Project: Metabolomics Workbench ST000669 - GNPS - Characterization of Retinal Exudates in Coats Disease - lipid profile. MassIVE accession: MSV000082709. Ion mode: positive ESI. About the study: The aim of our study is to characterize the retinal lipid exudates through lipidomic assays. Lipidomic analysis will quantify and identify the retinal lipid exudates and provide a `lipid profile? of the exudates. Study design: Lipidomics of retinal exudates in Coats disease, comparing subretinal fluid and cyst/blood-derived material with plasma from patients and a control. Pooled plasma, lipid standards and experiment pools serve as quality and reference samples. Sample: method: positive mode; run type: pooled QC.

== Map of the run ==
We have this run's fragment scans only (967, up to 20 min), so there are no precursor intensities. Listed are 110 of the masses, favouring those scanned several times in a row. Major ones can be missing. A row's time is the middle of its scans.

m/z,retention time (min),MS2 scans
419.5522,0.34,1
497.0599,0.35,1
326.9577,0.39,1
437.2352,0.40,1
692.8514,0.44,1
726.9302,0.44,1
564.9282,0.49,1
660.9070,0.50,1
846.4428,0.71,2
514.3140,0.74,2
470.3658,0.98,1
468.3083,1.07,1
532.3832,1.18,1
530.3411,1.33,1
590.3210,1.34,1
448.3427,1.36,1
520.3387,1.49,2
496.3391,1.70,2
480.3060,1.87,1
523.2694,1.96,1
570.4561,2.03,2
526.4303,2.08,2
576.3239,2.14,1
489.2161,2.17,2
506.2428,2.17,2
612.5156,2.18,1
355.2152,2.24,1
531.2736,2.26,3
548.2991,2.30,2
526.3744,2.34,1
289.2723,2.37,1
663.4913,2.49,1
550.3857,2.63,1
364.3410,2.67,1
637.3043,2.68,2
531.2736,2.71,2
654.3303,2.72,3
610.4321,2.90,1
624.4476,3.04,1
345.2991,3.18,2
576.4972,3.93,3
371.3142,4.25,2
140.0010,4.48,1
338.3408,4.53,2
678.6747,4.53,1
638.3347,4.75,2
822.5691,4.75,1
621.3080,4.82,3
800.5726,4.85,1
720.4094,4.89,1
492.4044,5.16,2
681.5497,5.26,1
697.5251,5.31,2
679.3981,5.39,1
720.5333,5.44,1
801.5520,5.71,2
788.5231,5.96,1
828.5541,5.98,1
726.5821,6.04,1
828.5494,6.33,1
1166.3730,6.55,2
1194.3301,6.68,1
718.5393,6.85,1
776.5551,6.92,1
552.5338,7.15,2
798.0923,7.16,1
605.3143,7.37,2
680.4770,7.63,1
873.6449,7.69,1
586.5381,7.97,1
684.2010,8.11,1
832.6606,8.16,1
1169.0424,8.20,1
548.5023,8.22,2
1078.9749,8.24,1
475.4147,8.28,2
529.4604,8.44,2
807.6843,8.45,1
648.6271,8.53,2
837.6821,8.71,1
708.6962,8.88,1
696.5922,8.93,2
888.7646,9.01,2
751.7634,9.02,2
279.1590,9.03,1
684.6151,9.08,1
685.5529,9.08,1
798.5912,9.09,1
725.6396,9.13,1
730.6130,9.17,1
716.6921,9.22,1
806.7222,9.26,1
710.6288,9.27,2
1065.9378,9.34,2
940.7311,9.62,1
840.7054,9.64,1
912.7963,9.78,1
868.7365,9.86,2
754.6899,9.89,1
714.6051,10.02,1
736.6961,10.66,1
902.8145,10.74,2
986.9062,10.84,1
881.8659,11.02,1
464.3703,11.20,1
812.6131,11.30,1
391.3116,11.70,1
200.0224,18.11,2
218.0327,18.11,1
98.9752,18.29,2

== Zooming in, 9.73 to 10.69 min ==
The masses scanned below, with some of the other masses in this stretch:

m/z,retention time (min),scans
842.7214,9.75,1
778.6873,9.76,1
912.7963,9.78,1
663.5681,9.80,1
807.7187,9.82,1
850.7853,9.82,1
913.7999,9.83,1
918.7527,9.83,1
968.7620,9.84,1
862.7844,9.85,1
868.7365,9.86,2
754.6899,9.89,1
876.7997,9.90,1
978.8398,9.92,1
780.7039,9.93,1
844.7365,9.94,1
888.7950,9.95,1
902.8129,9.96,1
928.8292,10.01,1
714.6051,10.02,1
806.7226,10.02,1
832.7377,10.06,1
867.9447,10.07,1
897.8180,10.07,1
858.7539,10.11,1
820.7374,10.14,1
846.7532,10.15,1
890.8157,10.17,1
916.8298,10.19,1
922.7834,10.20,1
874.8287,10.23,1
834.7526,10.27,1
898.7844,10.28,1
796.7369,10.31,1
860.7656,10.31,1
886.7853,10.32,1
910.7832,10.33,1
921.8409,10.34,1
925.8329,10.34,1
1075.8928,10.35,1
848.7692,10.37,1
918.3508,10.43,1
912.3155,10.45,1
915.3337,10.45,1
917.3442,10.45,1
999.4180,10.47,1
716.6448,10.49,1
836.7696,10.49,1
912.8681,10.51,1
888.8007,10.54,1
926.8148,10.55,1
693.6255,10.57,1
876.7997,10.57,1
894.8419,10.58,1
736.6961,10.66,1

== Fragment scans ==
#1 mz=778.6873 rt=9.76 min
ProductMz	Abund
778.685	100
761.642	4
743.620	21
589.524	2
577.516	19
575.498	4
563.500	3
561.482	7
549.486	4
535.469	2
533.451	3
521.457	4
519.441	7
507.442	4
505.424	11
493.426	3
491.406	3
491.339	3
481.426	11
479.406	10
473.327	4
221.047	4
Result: Ion formula C48H92NO6+; adduct and structure open. Confidence 1.00.

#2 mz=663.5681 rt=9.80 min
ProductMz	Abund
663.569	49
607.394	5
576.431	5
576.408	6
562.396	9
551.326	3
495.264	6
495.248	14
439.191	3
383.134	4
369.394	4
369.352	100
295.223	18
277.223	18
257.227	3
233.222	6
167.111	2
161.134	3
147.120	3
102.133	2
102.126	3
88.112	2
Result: Best ion formula, uncertain: C45H75O3+. This ion alone may not settle the call. Confidence 0.64.

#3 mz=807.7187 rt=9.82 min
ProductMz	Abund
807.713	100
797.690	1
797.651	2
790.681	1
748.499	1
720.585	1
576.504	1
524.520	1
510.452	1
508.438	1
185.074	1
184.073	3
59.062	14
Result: Ion formula C49H95N2O6+; adduct and structure open. This ion alone may not settle the call.

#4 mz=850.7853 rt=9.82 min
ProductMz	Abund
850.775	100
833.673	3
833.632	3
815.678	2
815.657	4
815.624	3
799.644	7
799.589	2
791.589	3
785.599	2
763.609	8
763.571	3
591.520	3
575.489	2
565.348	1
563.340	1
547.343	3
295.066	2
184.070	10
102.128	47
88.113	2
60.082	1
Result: Best ion formula, uncertain: C53H104NO6+. Confidence 0.55.

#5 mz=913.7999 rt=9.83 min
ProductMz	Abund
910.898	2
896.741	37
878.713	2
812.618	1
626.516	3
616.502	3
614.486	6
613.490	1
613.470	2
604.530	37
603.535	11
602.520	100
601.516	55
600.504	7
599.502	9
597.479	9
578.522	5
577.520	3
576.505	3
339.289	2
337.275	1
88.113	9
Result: Ion formula C58H106NO6+; adduct and structure open. What was isolated is the M+1 isotope of that ion.

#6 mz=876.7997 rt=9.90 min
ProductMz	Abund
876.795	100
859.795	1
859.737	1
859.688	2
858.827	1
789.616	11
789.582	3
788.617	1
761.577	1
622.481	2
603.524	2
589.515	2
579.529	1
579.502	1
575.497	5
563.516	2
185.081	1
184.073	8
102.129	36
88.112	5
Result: Best ion formula, uncertain: C55H106NO6+. Confidence 0.61.

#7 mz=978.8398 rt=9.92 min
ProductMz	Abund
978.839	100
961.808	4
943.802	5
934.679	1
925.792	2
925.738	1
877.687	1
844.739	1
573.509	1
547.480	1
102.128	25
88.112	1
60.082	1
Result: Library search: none. No formula scored well. Losses from the precursor: H2O + NH3 to 943.802. Fragments with one fitting formula: 102.128 C6H16N+.

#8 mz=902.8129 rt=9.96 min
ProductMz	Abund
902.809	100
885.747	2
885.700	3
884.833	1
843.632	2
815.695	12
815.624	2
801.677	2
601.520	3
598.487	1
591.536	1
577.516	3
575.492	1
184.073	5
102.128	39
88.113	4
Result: Best ion formula, uncertain: C57H108NO6+. Confidence 0.71.

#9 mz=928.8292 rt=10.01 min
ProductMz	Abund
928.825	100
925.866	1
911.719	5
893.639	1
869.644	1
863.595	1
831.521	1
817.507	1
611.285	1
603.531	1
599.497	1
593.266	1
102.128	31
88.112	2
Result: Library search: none. No formula scored well. Fragments with one fitting formula: 102.128 C6H16N+, 88.112 C5H14N+.

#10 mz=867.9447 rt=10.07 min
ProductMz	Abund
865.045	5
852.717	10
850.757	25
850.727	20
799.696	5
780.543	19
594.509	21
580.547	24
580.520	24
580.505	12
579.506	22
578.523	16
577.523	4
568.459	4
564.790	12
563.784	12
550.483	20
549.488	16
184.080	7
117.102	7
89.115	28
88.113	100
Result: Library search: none. No formula scored well. Fragments with one fitting formula: 117.102 C5H13N2O+, 88.113 C5H14N+.

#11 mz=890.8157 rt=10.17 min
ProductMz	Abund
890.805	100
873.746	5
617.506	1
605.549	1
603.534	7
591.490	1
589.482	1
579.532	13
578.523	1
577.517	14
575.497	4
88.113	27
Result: Ion formula C56H108NO6+; adduct and structure open. A better scan would help confirm this.

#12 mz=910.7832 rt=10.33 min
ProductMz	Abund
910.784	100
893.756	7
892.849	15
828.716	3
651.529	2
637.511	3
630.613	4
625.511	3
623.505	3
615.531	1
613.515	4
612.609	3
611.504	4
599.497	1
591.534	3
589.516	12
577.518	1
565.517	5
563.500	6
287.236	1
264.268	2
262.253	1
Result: Ion formula C58H104NO6+; adduct and structure open. Confidence 0.99. Class: Glycerolipids.

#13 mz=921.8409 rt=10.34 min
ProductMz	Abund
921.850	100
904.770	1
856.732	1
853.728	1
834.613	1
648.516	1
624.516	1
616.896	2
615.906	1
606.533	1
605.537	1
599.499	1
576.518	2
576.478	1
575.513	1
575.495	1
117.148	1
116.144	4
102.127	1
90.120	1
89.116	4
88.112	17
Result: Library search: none. No formula scored well. Fragments with one fitting formula: 116.144 C7H18N+, 88.112 C5H14N+.

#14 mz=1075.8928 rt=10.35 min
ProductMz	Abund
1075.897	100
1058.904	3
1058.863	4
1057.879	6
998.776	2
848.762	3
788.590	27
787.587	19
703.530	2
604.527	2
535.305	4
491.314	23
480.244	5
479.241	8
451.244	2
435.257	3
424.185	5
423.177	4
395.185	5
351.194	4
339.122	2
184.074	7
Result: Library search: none. No formula scored well. Losses from the precursor: NH3 to 1058.863, H2O to 1057.879.

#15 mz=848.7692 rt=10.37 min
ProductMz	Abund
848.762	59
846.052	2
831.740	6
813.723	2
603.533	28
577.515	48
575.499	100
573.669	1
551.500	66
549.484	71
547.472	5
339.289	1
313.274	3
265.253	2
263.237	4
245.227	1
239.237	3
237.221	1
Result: Lipid: TG 50:2 (C53H98O6, [M+NH4]+).

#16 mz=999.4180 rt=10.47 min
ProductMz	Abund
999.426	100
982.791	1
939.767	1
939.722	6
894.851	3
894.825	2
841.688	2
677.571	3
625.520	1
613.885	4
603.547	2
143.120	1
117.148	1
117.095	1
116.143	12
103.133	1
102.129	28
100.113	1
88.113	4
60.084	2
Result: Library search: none. No formula scored well. Fragments with one fitting formula: 116.143 C7H18N+, 88.113 C5H14N+.

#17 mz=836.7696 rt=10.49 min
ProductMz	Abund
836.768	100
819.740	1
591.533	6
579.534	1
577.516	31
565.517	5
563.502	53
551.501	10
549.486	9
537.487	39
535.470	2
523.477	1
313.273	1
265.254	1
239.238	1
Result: triacylglycerol; TG 49:1; C52H98O6; [M+NH4]+.

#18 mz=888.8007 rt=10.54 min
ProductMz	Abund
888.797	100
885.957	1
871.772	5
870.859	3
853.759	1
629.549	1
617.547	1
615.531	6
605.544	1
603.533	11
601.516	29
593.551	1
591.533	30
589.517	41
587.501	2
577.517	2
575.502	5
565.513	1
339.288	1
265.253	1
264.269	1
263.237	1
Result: [M+NH4]+ of TG 53:3, C56H102O6 (rule-based lipid annotation). Sum composition; the individual chains are not resolved.

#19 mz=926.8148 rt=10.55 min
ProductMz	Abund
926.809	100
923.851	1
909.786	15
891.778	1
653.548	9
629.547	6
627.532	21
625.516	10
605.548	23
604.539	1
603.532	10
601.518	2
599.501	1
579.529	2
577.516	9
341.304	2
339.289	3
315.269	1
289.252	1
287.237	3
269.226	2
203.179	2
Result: Lipid: TG 56:5 (C59H104O6, [M+NH4]+). Only the total of carbons and double bonds is known.

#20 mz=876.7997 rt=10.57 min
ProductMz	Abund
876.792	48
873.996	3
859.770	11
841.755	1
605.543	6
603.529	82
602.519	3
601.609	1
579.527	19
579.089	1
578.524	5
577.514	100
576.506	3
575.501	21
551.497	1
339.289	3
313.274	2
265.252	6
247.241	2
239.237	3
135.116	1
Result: Lipid: TG 52:2 (C55H102O6, [M+NH4]+).

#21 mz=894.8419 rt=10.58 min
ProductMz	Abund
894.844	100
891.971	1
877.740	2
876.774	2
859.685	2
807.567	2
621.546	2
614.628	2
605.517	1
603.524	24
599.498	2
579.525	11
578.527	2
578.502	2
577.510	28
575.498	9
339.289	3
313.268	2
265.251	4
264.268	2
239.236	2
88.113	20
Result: Ion formula C56H112NO6+; adduct and structure open.

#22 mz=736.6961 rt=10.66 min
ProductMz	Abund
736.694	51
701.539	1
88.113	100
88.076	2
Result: Ion formula C50H90NO2+; adduct and structure open. Confidence 0.90.

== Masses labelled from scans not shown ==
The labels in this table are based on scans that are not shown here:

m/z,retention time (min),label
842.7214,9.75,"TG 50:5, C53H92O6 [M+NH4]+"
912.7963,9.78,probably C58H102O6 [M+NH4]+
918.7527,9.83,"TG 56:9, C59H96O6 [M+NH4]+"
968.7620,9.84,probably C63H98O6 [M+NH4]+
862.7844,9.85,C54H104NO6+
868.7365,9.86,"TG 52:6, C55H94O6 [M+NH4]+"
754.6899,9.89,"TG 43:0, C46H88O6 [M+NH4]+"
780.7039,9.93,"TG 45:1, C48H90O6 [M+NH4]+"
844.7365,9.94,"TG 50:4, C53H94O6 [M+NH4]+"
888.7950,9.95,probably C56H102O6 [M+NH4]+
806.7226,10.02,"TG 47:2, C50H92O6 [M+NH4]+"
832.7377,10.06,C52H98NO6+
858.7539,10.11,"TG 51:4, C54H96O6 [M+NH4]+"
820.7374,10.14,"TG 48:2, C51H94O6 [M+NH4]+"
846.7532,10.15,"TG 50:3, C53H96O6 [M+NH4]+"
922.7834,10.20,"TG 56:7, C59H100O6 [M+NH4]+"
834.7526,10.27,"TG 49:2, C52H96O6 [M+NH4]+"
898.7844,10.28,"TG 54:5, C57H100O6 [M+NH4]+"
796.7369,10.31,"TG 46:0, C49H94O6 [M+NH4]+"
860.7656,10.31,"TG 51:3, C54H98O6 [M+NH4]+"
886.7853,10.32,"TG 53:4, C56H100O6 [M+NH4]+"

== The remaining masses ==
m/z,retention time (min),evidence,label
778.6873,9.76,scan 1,C48H92NO6+
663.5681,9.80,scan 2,tentatively C45H75O3+
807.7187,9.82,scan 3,probably C49H95N2O6+
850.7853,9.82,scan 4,tentatively C53H104NO6+
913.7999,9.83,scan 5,perhaps an isotope peak of C58H106NO6+
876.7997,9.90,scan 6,tentatively C55H106NO6+
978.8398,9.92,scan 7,not assigned
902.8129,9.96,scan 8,tentatively C57H108NO6+
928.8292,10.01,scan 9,not assigned
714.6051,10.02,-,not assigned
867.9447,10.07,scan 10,not assigned
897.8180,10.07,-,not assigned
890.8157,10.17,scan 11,probably C56H108NO6+
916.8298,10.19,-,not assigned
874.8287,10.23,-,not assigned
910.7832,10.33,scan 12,C58H104NO6+
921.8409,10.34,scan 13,not assigned
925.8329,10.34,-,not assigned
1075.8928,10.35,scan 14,not assigned
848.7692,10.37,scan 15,"TG 50:2, C53H98O6 [M+NH4]+"
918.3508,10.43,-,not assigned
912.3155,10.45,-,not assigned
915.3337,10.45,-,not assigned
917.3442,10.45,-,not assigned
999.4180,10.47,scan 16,not assigned
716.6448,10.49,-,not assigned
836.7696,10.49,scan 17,"TG 49:1, C52H98O6 [M+NH4]+"
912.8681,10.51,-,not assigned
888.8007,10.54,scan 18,"TG 53:3, C56H102O6 [M+NH4]+"
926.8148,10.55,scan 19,"TG 56:5, C59H104O6 [M+NH4]+"
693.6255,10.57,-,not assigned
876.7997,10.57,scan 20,"TG 52:2, C55H102O6 [M+NH4]+"
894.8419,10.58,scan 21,probably C56H112NO6+
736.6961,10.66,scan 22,C50H90NO2+